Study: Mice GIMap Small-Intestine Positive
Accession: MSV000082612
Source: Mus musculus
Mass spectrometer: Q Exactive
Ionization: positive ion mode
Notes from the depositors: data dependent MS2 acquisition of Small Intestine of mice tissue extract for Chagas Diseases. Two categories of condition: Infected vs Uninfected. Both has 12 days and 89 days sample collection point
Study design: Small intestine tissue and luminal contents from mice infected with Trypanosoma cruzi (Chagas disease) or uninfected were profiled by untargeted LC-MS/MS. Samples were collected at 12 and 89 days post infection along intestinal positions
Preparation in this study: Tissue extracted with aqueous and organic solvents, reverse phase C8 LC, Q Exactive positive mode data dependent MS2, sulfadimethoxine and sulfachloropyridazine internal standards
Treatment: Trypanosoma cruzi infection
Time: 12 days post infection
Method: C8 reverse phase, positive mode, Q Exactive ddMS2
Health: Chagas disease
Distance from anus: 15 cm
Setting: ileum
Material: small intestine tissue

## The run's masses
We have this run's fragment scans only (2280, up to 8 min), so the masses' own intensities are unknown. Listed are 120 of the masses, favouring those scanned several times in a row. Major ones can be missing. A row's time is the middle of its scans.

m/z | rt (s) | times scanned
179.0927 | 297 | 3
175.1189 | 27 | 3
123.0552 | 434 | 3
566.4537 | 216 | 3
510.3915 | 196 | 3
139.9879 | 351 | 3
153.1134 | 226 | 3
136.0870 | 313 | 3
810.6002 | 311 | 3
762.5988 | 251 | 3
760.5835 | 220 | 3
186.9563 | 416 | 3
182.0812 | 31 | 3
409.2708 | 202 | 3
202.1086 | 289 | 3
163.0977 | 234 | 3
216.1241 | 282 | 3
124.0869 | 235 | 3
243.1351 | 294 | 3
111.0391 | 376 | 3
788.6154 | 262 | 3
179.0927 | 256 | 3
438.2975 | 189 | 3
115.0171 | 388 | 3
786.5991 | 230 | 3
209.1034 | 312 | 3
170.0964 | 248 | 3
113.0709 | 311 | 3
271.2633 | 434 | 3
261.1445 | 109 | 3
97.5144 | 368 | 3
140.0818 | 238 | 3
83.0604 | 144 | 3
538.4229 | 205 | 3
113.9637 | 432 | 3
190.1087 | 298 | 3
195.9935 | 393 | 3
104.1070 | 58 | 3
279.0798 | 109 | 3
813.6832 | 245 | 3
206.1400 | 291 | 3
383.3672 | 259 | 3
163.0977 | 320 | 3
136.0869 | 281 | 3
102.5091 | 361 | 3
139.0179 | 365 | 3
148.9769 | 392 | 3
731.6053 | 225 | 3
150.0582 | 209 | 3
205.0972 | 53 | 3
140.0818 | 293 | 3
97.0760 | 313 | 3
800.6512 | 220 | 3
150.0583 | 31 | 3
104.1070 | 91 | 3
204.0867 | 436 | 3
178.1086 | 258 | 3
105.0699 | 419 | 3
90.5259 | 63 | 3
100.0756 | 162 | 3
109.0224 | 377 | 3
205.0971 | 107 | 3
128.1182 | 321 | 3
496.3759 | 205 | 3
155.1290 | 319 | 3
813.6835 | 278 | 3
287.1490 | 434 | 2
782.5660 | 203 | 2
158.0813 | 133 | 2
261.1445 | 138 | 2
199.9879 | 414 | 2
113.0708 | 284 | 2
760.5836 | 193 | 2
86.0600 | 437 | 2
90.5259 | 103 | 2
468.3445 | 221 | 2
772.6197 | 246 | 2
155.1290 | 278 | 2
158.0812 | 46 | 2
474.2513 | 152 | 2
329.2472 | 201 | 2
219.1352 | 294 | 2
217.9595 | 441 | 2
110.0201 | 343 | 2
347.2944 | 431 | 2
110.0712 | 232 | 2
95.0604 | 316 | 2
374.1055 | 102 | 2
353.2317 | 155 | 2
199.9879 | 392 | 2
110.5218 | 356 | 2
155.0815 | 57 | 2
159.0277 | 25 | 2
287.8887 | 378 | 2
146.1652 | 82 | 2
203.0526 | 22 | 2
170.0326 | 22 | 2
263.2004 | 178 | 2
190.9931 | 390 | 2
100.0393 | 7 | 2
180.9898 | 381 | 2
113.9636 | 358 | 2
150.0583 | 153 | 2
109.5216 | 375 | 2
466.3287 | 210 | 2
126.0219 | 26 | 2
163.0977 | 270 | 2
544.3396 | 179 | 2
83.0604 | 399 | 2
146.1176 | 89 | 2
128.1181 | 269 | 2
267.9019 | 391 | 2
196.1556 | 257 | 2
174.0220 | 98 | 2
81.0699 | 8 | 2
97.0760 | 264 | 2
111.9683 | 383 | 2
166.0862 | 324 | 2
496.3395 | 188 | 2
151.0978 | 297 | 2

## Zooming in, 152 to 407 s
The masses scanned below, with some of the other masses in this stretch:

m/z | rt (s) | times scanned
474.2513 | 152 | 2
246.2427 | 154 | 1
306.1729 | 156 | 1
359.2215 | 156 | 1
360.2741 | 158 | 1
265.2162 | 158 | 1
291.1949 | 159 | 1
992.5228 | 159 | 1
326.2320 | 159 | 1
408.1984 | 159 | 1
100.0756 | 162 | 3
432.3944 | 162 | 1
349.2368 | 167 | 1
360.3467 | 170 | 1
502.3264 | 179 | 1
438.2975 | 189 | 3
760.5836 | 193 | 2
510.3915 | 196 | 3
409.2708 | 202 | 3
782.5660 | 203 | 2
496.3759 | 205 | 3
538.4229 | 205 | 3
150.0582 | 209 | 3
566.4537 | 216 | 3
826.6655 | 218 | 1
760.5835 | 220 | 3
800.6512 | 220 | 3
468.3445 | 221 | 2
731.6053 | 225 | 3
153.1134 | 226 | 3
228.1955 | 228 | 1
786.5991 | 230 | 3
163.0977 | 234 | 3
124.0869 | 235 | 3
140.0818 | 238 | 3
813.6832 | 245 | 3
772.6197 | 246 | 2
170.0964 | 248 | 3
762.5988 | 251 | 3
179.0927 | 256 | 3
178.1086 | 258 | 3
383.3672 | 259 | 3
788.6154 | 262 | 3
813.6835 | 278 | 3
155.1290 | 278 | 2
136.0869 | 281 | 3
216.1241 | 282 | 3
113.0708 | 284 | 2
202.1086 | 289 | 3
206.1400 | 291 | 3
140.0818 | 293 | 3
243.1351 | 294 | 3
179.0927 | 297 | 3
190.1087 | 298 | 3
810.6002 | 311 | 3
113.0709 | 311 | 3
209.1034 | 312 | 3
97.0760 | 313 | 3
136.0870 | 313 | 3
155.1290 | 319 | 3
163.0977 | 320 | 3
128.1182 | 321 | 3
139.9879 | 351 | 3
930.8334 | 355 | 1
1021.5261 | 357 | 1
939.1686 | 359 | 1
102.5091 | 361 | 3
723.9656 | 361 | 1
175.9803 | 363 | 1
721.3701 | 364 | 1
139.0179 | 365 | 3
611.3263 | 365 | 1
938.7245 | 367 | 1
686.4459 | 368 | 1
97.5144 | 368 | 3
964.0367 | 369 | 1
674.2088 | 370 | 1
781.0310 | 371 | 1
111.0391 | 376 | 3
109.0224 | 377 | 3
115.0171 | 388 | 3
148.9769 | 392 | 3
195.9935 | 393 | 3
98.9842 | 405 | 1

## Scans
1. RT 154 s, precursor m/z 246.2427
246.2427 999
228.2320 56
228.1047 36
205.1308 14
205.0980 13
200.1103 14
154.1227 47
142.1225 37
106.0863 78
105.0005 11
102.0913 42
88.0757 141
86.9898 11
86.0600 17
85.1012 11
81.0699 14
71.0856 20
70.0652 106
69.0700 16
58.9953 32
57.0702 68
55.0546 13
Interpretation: Composition C14H32NO2+; not identified further.
Peaks: 246.2427 = precursor; 228.2320 = C14H30NO+ (loss of H2O); 85.1012 = C6H13+; 81.0699 = C6H9+; 71.0856 = C5H11+; 69.0700 = C5H9+; 57.0702 = C4H9+; 55.0546 = C4H7+

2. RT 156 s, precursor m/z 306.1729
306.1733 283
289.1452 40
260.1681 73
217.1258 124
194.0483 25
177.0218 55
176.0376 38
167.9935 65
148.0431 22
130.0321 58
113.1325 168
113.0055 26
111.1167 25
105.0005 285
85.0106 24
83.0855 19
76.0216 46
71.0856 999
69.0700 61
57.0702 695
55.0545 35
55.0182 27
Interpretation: Composition C14H28NO4S+; not identified further. Likely class: Carboxylic acids and derivatives.
Peaks: 306.1733 = precursor; 260.1681 = C13H26NO2S+ (loss of CH2O2); 217.1258 = C11H21O2S+ (loss of C3H7NO2); 177.0218 = C6H9O4S+; 130.0321 = C5H8NOS+; 113.1325 = C8H17+; 105.0005 = C3H5O2S+; 76.0216 = C2H6NS+; 71.0856 = C5H11+; 69.0700 = C5H9+; 57.0702 = C4H9+

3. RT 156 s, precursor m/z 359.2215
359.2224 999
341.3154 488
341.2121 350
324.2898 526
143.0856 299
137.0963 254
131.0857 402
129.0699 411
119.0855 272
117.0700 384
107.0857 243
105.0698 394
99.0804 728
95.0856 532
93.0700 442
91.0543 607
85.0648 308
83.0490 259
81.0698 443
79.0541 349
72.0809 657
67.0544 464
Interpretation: Composition C22H31O4+; not identified further.
Peaks: 359.2224 = precursor; 341.2121 = C22H29O3+ (loss of H2O); 143.0856 = C11H11+; 137.0963 = C9H13O+; 131.0857 = C10H11+; 129.0699 = C10H9+; 119.0855 = C9H11+; 117.0700 = C9H9+; 107.0857 = C8H11+; 105.0698 = C8H9+; 99.0804 = C6H11O+; 95.0856 = C7H11+; 93.0700 = C7H9+; 91.0543 = C7H7+; 85.0648 = C5H9O+; 83.0490 = C5H7O+; 81.0698 = C6H9+; 79.0541 = C6H7+; 67.0544 = C5H7+

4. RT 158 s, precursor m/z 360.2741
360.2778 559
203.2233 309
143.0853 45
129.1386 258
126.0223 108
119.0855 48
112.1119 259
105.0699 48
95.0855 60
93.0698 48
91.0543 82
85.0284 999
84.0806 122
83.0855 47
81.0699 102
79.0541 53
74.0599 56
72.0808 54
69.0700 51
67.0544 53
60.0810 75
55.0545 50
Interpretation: CAR 12:0;O, C19H37NO5, [M+H]+; acylcarnitine by its class-specific fragments.
Peaks: 360.2778 = precursor; 143.0853 = C11H11+; 119.0855 = C9H11+; 112.1119 = C7H14N+; 105.0699 = C8H9+; 95.0855 = C7H11+; 93.0698 = C7H9+; 91.0543 = C7H7+; 85.0284 = C4H5O2+; 84.0806 = C5H10N+; 83.0855 = C6H11+; 81.0699 = C6H9+; 79.0541 = C6H7+; 74.0599 = C3H8NO+; 72.0808 = C4H10N+; 69.0700 = C5H9+; 67.0544 = C5H7+; 60.0810 = C3H10N+; 55.0545 = C4H7+

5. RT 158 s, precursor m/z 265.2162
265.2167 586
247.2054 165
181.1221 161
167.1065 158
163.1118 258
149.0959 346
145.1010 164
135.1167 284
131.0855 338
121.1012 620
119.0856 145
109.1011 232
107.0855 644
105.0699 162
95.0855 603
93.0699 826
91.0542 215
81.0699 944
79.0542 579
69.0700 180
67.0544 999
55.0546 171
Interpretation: Composition C17H29O2+; not identified further.
Peaks: 265.2167 = precursor; 247.2054 = C17H27O+ (loss of H2O); 181.1221 = C11H17O2+ (loss of C6H12); 167.1065 = C10H15O2+ (loss of C7H14); 163.1118 = C11H15O+; 149.0959 = C10H13O+; 145.1010 = C11H13+; 135.1167 = C10H15+; 131.0855 = C10H11+; 121.1012 = C9H13+; 119.0856 = C9H11+; 109.1011 = C8H13+; 107.0855 = C8H11+; 105.0699 = C8H9+; 95.0855 = C7H11+; 93.0699 = C7H9+; 91.0542 = C7H7+; 81.0699 = C6H9+; 79.0542 = C6H7+; 69.0700 = C5H9+; 67.0544 = C5H7+; 55.0546 = C4H7+

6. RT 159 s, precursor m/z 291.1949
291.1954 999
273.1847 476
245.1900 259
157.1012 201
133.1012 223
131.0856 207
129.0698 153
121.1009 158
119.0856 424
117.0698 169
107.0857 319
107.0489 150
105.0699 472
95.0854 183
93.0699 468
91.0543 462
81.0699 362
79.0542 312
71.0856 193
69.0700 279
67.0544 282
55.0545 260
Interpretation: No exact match. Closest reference: Prostaglandin A1, CCCCCC(O)C=CC1C=CC(=O)C1CCCCCCC(=O)O ([M+H-H2O]+ 319.2268), shifted by -28.0313 (-C2H4). That gives C18H27O3+. The formula is firmer than the structure.
Peaks: 291.1954 = precursor; 273.1847 = C18H25O2+ (loss of H2O); 245.1900 = C17H25O+ (loss of CH2O2); 157.1012 = C12H13+; 133.1012 = C10H13+; 131.0856 = C10H11+; 129.0698 = C10H9+; 119.0856 = C9H11+; 117.0698 = C9H9+; 107.0857 = C8H11+; 107.0489 = C7H7O+; 105.0699 = C8H9+; 95.0854 = C7H11+; 93.0699 = C7H9+; 91.0543 = C7H7+; 81.0699 = C6H9+; 79.0542 = C6H7+; 69.0700 = C5H9+; 67.0544 = C5H7+; 55.0545 = C4H7+

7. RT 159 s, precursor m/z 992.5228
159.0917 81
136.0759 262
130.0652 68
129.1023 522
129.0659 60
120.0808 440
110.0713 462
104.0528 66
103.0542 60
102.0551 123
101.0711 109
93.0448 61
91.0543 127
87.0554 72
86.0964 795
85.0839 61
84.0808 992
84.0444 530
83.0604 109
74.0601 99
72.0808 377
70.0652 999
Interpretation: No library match. No confident formula. Small ions: 159.0917 C10H11N2+, 136.0759 C8H10NO+, 130.0652 C9H8N+, 129.1023 C6H13N2O+, 129.0659 C5H9N2O2+, 120.0808 C8H10N+, 110.0713 C5H8N3+, 103.0542 C8H7+, 102.0551 C4H8NO2+, 101.0711 C4H9N2O+, 93.0448 C5H5N2+, 91.0543 C7H7+, 87.0554 C3H7N2O+, 86.0964 C5H12N+, 84.0808 C5H10N+, 84.0444 C4H6NO+, 83.0604 C4H7N2+, 74.0601 C3H8NO+, 72.0808 C4H10N+, 70.0652 C4H8N+.

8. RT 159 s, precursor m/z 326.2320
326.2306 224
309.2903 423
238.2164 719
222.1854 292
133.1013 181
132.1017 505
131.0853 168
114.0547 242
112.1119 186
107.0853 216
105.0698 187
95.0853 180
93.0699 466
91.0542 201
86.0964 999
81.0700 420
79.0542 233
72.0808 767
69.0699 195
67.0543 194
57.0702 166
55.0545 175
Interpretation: Composition C18H32NO4+; not identified further.
Peaks: 326.2306 = precursor; 238.2164 = C15H28NO+ (loss of C3H4O3); 222.1854 = C14H24NO+; 133.1013 = C10H13+; 132.1017 = C6H14NO2+; 131.0853 = C10H11+; 114.0547 = C5H8NO2+; 112.1119 = C7H14N+; 107.0853 = C8H11+; 105.0698 = C8H9+; 95.0853 = C7H11+; 93.0699 = C7H9+; 91.0542 = C7H7+; 86.0964 = C5H12N+; 81.0700 = C6H9+; 79.0542 = C6H7+; 72.0808 = C4H10N+; 69.0699 = C5H9+; 67.0543 = C5H7+; 57.0702 = C4H9+; 55.0545 = C4H7+
Candidates for C18H31NO4 [M+H]+, with the chance of each: N-<9,10-dihydrojasmonoyl>-(S)-isoleucine, CCCCCC1C(=O)CCC1CC(=O)NC(C(=O)O)C(C)CC: 0.21; none of these: 0.79

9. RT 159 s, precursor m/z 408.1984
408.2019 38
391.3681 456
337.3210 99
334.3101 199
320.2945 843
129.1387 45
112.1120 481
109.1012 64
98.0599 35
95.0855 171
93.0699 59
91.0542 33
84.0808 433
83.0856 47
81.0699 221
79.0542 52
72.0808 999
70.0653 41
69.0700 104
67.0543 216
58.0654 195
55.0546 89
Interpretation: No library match. No confident formula. Small ions: 112.1120 C7H14N+, 109.1012 C8H13+, 95.0855 C7H11+, 93.0699 C7H9+, 84.0808 C5H10N+, 81.0699 C6H9+, 79.0542 C6H7+, 72.0808 C4H10N+, 69.0700 C5H9+, 67.0543 C5H7+, 58.0654 C3H8N+, 55.0546 C4H7+.

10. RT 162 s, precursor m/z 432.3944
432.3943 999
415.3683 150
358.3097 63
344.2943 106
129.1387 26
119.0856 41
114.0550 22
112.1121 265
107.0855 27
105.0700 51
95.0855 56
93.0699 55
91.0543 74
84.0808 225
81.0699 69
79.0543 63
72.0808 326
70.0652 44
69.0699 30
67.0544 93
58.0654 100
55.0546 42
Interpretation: Ion C27H50N3O+, likely [M+H]+ of C27H49N3O; structure open.
Peaks: 432.3943 = precursor; 415.3683 = C27H47N2O+ (loss of NH3); 358.3097 = C24H40NO+ (loss of C3H10N2); 344.2943 = C23H38NO+ (loss of C4H12N2); 129.1387 = C7H17N2+; 119.0856 = C9H11+; 112.1121 = C7H14N+; 107.0855 = C8H11+; 105.0700 = C8H9+; 95.0855 = C7H11+; 93.0699 = C7H9+; 91.0543 = C7H7+; 84.0808 = C5H10N+; 81.0699 = C6H9+; 79.0543 = C6H7+; 72.0808 = C4H10N+; 70.0652 = C4H8N+; 69.0699 = C5H9+; 67.0544 = C5H7+; 58.0654 = C3H8N+; 55.0546 = C4H7+

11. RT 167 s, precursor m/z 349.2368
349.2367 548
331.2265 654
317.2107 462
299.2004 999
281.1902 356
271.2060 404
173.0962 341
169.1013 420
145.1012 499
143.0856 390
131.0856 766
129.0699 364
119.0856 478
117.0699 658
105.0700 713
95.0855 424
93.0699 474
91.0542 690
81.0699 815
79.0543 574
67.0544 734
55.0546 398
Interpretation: Composition C21H33O4+; not identified further.
Peaks: 349.2367 = precursor; 331.2265 = C21H31O3+ (loss of H2O); 317.2107 = C20H29O3+ (loss of CH4O); 299.2004 = C20H27O2+; 281.1902 = C20H25O+; 271.2060 = C19H27O+ (loss of C2H6O3); 173.0962 = C12H13O+; 169.1013 = C13H13+; 145.1012 = C11H13+; 143.0856 = C11H11+; 131.0856 = C10H11+; 129.0699 = C10H9+; 119.0856 = C9H11+; 117.0699 = C9H9+; 105.0700 = C8H9+; 95.0855 = C7H11+; 93.0699 = C7H9+; 91.0542 = C7H7+; 81.0699 = C6H9+; 79.0543 = C6H7+; 67.0544 = C5H7+; 55.0546 = C4H7+

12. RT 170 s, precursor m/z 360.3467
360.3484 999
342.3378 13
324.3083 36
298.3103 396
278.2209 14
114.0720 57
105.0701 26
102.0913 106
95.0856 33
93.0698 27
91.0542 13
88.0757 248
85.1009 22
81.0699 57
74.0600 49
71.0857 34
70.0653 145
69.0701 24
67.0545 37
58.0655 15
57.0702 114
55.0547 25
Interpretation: Level 4: C21H46NO3+.
Peaks: 360.3484 = precursor; 298.3103 = C19H40NO+ (loss of C2H6O2); 105.0701 = C8H9+; 102.0913 = C5H12NO+; 95.0856 = C7H11+; 93.0698 = C7H9+; 88.0757 = C4H10NO+; 85.1009 = C6H13+; 81.0699 = C6H9+; 74.0600 = C3H8NO+; 71.0857 = C5H11+; 70.0653 = C4H8N+; 69.0701 = C5H9+; 67.0545 = C5H7+; 57.0702 = C4H9+; 55.0547 = C4H7+

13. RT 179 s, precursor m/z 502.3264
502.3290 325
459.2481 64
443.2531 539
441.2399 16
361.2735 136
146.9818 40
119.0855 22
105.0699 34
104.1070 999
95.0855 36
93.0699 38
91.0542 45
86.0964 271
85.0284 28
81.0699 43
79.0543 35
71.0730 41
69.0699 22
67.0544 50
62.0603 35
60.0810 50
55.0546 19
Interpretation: Ion C24H50NNaO6P+, likely [M+Na]+ of C24H50NO6P; structure open. Likely class: Glycerophospholipids.
Peaks: 502.3290 = precursor; 443.2531 = C21H41NaO6P+ (loss of C3H9N); 361.2735 = C23H37O3+; 146.9818 = C2H5NaO4P+; 104.1070 = C5H14NO+; 91.0542 = C7H7+; 86.0964 = C5H12N+; 81.0699 = C6H9+; 67.0544 = C5H7+; 60.0810 = C3H10N+

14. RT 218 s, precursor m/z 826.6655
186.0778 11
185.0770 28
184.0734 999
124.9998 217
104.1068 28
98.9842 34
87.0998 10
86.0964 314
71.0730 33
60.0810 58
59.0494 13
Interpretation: Ion formula probably C46H94NNaO7P+. Another ion of the same compound would help confirm this.
Peaks: 86.0964 = C5H12N+; 60.0810 = C3H10N+

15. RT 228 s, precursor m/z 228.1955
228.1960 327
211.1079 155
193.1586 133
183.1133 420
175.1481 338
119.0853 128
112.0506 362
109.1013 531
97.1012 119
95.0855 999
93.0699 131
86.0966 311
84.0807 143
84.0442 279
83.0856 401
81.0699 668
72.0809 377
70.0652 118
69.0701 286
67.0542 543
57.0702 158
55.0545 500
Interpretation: Ion C13H26NO2+, likely [M+H]+ of C13H25NO2; structure open.
Peaks: 228.1960 = precursor; 193.1586 = C13H21O+ (loss of H2O + NH3); 175.1481 = C13H19+ (loss of 2 H2O + NH3); 119.0853 = C9H11+; 109.1013 = C8H13+; 97.1012 = C7H13+; 95.0855 = C7H11+; 93.0699 = C7H9+; 86.0966 = C5H12N+; 84.0807 = C5H10N+; 84.0442 = C4H6NO+; 83.0856 = C6H11+; 81.0699 = C6H9+; 72.0809 = C4H10N+; 70.0652 = C4H8N+; 69.0701 = C5H9+; 67.0542 = C5H7+; 57.0702 = C4H9+; 55.0545 = C4H7+
Candidates for C13H25NO2 [M+H]+, with the chance of each: 13-aminotridec-8-enoic acid, NCCCCC=CCCCCCCC(=O)O: 0.27; 3-aminotridec-4-enoic acid, CCCCCCCCC=CC(N)CC(=O)O: 0.03; none of these: 0.70

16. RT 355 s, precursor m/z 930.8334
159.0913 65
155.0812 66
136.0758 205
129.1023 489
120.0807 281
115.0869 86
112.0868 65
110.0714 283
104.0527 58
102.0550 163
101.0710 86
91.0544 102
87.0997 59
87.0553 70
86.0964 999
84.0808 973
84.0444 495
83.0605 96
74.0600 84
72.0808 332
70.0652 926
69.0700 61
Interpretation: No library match. No confident formula. Small ions: 159.0913 C10H11N2+, 155.0812 C7H11N2O2+, 136.0758 C8H10NO+, 129.1023 C6H13N2O+, 120.0807 C8H10N+, 115.0869 C5H11N2O+, 112.0868 C5H10N3+, 110.0714 C5H8N3+, 102.0550 C4H8NO2+, 101.0710 C4H9N2O+, 91.0544 C7H7+, 87.0553 C3H7N2O+, 86.0964 C5H12N+, 84.0808 C5H10N+, 84.0444 C4H6NO+, 83.0605 C4H7N2+, 74.0600 C3H8NO+, 72.0808 C4H10N+, 70.0652 C4H8N+, 69.0700 C5H9+.

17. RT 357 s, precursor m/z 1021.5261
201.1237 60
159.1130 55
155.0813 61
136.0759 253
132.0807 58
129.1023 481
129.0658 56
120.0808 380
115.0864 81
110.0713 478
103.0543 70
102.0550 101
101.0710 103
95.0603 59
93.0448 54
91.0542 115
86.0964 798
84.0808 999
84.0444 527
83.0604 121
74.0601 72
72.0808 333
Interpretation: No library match. No confident formula. Small ions: 159.1130 C7H15N2O2+, 155.0813 C7H11N2O2+, 136.0759 C8H10NO+, 132.0807 C9H10N+, 129.1023 C6H13N2O+, 129.0658 C5H9N2O2+, 120.0808 C8H10N+, 115.0864 C5H11N2O+, 110.0713 C5H8N3+, 103.0543 C8H7+, 102.0550 C4H8NO2+, 101.0710 C4H9N2O+, 95.0603 C5H7N2+, 93.0448 C5H5N2+, 91.0542 C7H7+, 86.0964 C5H12N+, 84.0808 C5H10N+, 84.0444 C4H6NO+, 83.0604 C4H7N2+, 74.0601 C3H8NO+, 72.0808 C4H10N+.

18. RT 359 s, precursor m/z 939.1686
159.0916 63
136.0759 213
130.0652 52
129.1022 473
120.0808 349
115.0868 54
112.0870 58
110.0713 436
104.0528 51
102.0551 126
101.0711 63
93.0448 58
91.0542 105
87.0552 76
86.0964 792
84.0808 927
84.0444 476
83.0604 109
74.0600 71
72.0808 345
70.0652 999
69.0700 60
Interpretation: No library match. No confident formula. Small ions: 159.0916 C10H11N2+, 136.0759 C8H10NO+, 130.0652 C9H8N+, 129.1022 C6H13N2O+, 120.0808 C8H10N+, 115.0868 C5H11N2O+, 112.0870 C5H10N3+, 110.0713 C5H8N3+, 102.0551 C4H8NO2+, 101.0711 C4H9N2O+, 93.0448 C5H5N2+, 91.0542 C7H7+, 87.0552 C3H7N2O+, 86.0964 C5H12N+, 84.0808 C5H10N+, 84.0444 C4H6NO+, 83.0604 C4H7N2+, 74.0600 C3H8NO+, 72.0808 C4H10N+, 70.0652 C4H8N+, 69.0700 C5H9+.

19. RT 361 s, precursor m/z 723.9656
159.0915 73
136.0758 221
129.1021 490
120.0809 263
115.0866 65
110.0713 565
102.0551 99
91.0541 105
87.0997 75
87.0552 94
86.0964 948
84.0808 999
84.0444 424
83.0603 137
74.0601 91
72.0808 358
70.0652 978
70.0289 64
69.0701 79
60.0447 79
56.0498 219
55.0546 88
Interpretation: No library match. No confident formula. Small ions: 159.0915 C10H11N2+, 136.0758 C8H10NO+, 129.1021 C6H13N2O+, 120.0809 C8H10N+, 115.0866 C5H11N2O+, 110.0713 C5H8N3+, 102.0551 C4H8NO2+, 91.0541 C7H7+, 87.0552 C3H7N2O+, 86.0964 C5H12N+, 84.0808 C5H10N+, 84.0444 C4H6NO+, 83.0603 C4H7N2+, 74.0601 C3H8NO+, 72.0808 C4H10N+, 70.0652 C4H8N+, 70.0289 C3H4NO+, 69.0701 C5H9+, 60.0447 C2H6NO+, 56.0498 C3H6N+, 55.0546 C4H7+.

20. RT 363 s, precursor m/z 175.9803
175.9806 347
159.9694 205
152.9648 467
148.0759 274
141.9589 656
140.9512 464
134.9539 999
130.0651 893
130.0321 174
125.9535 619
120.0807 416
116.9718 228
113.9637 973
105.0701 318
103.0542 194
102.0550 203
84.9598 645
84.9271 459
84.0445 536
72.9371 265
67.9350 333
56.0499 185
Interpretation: Likely inorganic or metal-containing ion. This scan alone may not settle the call.

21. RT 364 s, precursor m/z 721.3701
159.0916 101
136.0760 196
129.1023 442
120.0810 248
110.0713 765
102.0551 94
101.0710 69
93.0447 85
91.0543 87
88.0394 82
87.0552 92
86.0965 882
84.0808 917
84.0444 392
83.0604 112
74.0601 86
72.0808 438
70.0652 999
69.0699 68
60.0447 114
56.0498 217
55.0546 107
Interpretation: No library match. Tentative formulas, best first: C41H49N6O6+ 0.11. Small ions: 159.0916 C10H11N2+, 136.0760 C8H10NO+, 129.1023 C6H13N2O+, 120.0810 C8H10N+, 110.0713 C5H8N3+, 102.0551 C4H8NO2+, 101.0710 C4H9N2O+, 93.0447 C5H5N2+, 91.0543 C7H7+, 88.0394 C3H6NO2+, 87.0552 C3H7N2O+, 86.0965 C5H12N+, 84.0808 C5H10N+, 84.0444 C4H6NO+, 83.0604 C4H7N2+, 74.0601 C3H8NO+, 72.0808 C4H10N+, 70.0652 C4H8N+, 69.0699 C5H9+, 60.0447 C2H6NO+, 56.0498 C3H6N+, 55.0546 C4H7+.

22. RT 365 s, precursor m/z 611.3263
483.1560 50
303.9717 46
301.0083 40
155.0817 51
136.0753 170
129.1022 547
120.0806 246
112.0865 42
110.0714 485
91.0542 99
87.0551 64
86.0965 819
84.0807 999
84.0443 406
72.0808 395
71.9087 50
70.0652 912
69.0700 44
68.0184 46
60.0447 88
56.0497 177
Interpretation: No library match. Tentative formulas, best first: C24H47N6O12+ 0.09. Small ions: 155.0817 C7H11N2O2+, 136.0753 C8H10NO+, 129.1022 C6H13N2O+, 120.0806 C8H10N+, 110.0714 C5H8N3+, 91.0542 C7H7+, 87.0551 C3H7N2O+, 86.0965 C5H12N+, 84.0807 C5H10N+, 84.0443 C4H6NO+, 72.0808 C4H10N+, 70.0652 C4H8N+, 60.0447 C2H6NO+, 56.0497 C3H6N+.

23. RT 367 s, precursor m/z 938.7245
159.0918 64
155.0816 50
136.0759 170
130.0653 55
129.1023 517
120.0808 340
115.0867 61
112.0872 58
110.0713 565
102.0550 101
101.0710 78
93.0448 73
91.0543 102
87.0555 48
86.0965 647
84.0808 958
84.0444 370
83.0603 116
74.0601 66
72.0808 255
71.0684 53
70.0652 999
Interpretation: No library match. No confident formula. Small ions: 159.0918 C10H11N2+, 136.0759 C8H10NO+, 130.0653 C9H8N+, 129.1023 C6H13N2O+, 120.0808 C8H10N+, 115.0867 C5H11N2O+, 112.0872 C5H10N3+, 110.0713 C5H8N3+, 102.0550 C4H8NO2+, 101.0710 C4H9N2O+, 93.0448 C5H5N2+, 91.0543 C7H7+, 86.0965 C5H12N+, 84.0808 C5H10N+, 84.0444 C4H6NO+, 83.0603 C4H7N2+, 74.0601 C3H8NO+, 72.0808 C4H10N+, 70.0652 C4H8N+.

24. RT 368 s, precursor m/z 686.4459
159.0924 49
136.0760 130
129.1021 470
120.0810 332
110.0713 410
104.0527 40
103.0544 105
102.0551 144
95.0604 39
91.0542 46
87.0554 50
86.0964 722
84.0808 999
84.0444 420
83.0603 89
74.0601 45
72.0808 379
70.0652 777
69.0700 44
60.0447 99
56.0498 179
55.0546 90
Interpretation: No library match. No confident formula. Small ions: 136.0760 C8H10NO+, 129.1021 C6H13N2O+, 120.0810 C8H10N+, 110.0713 C5H8N3+, 103.0544 C8H7+, 102.0551 C4H8NO2+, 87.0554 C3H7N2O+, 86.0964 C5H12N+, 84.0808 C5H10N+, 84.0444 C4H6NO+, 83.0603 C4H7N2+, 72.0808 C4H10N+, 70.0652 C4H8N+, 60.0447 C2H6NO+, 56.0498 C3H6N+, 55.0546 C4H7+.

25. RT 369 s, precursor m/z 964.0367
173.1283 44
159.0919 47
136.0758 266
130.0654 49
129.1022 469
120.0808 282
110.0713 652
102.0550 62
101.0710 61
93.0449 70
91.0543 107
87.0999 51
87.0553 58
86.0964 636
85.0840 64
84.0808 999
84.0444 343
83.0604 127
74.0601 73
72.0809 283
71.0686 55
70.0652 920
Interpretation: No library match. No confident formula. Small ions: 136.0758 C8H10NO+, 129.1022 C6H13N2O+, 120.0808 C8H10N+, 110.0713 C5H8N3+, 102.0550 C4H8NO2+, 101.0710 C4H9N2O+, 93.0449 C5H5N2+, 91.0543 C7H7+, 87.0553 C3H7N2O+, 86.0964 C5H12N+, 84.0808 C5H10N+, 84.0444 C4H6NO+, 83.0604 C4H7N2+, 74.0601 C3H8NO+, 72.0809 C4H10N+, 70.0652 C4H8N+.

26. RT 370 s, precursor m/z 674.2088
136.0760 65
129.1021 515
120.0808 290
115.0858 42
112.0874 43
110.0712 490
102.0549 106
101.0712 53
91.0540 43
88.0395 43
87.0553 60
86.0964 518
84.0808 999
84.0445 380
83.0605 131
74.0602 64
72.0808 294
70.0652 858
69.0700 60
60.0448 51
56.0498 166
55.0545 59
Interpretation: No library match. No confident formula. Small ions: 136.0760 C8H10NO+, 129.1021 C6H13N2O+, 120.0808 C8H10N+, 110.0712 C5H8N3+, 102.0549 C4H8NO2+, 101.0712 C4H9N2O+, 87.0553 C3H7N2O+, 86.0964 C5H12N+, 84.0808 C5H10N+, 84.0445 C4H6NO+, 83.0605 C4H7N2+, 74.0602 C3H8NO+, 72.0808 C4H10N+, 70.0652 C4H8N+, 69.0700 C5H9+, 60.0448 C2H6NO+, 56.0498 C3H6N+, 55.0545 C4H7+.

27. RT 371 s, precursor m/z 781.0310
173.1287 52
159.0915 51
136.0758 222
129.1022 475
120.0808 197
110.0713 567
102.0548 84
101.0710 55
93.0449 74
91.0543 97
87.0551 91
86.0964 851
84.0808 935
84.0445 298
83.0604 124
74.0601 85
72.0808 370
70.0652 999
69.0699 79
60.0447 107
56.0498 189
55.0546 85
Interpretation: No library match. No confident formula. Small ions: 173.1287 C8H17N2O2+, 159.0915 C10H11N2+, 136.0758 C8H10NO+, 129.1022 C6H13N2O+, 120.0808 C8H10N+, 110.0713 C5H8N3+, 102.0548 C4H8NO2+, 101.0710 C4H9N2O+, 93.0449 C5H5N2+, 91.0543 C7H7+, 87.0551 C3H7N2O+, 86.0964 C5H12N+, 84.0808 C5H10N+, 84.0445 C4H6NO+, 83.0604 C4H7N2+, 74.0601 C3H8NO+, 72.0808 C4H10N+, 70.0652 C4H8N+, 69.0699 C5H9+, 60.0447 C2H6NO+, 56.0498 C3H6N+, 55.0546 C4H7+.

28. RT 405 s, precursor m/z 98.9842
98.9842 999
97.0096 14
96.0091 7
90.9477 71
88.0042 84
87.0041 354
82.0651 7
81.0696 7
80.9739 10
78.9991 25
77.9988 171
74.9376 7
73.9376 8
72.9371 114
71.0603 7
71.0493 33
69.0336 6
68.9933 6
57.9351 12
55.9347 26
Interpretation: Ion formula probably H4O4P+. Possibly formed in the source.

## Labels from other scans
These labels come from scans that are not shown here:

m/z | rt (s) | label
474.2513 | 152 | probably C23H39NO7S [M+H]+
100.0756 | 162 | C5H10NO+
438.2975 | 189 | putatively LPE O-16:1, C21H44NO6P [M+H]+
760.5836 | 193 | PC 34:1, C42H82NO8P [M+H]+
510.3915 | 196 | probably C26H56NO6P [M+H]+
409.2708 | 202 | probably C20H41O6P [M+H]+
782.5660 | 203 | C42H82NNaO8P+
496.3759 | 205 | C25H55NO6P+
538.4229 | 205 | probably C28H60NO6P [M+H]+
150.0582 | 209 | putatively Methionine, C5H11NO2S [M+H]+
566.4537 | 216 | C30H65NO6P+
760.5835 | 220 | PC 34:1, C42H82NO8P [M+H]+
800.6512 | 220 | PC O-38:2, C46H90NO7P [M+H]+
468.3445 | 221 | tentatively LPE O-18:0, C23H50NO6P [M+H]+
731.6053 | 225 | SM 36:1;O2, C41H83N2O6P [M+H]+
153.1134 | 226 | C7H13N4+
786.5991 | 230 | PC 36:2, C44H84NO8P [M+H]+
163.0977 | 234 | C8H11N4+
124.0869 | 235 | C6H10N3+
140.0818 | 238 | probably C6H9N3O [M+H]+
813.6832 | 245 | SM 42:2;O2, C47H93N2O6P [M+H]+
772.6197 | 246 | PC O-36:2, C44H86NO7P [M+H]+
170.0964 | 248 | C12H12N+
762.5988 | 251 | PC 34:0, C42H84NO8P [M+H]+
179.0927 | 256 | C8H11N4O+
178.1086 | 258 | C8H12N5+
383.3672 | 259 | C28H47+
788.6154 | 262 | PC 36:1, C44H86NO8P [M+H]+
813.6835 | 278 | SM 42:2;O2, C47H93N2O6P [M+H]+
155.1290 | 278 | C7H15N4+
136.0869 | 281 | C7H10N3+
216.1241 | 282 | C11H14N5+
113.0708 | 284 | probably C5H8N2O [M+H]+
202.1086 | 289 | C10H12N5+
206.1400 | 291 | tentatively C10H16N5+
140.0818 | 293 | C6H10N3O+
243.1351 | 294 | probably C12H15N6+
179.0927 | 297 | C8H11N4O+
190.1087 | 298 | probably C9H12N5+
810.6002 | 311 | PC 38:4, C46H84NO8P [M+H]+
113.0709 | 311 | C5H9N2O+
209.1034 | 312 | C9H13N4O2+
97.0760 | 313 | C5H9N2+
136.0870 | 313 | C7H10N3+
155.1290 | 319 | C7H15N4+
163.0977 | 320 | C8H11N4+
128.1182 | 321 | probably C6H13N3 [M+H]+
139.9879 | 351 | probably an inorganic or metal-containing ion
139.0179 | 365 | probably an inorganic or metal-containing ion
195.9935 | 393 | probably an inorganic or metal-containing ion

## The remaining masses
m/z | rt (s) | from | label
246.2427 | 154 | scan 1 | C14H32NO2+
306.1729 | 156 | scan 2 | C14H28NO4S+
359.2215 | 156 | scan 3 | C22H31O4+
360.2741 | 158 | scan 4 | CAR 12:0;O, C19H37NO5 [M+H]+
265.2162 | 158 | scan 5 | C17H29O2+
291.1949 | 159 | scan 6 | C18H27O3+
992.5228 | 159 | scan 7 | unknown
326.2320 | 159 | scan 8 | C18H32NO4+
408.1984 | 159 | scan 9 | unknown
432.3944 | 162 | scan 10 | probably C27H49N3O [M+H]+
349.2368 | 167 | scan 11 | C21H33O4+
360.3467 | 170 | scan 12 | C21H46NO3+
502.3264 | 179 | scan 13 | probably C24H50NO6P [M+Na]+
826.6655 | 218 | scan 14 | tentatively C46H94NNaO7P+
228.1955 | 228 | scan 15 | probably C13H25NO2 [M+H]+
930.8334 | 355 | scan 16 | unknown
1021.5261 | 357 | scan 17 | unknown
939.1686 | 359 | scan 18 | unknown
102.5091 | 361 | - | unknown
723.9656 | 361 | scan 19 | unknown
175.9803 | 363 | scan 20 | probably an inorganic or metal-containing ion
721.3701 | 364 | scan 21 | unknown
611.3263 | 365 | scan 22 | unknown
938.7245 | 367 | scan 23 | unknown
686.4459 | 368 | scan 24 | unknown
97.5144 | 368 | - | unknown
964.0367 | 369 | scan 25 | unknown
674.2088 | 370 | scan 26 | unknown
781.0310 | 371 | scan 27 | unknown
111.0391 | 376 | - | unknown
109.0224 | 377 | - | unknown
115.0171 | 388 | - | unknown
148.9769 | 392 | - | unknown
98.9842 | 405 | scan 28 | tentatively H4O4P+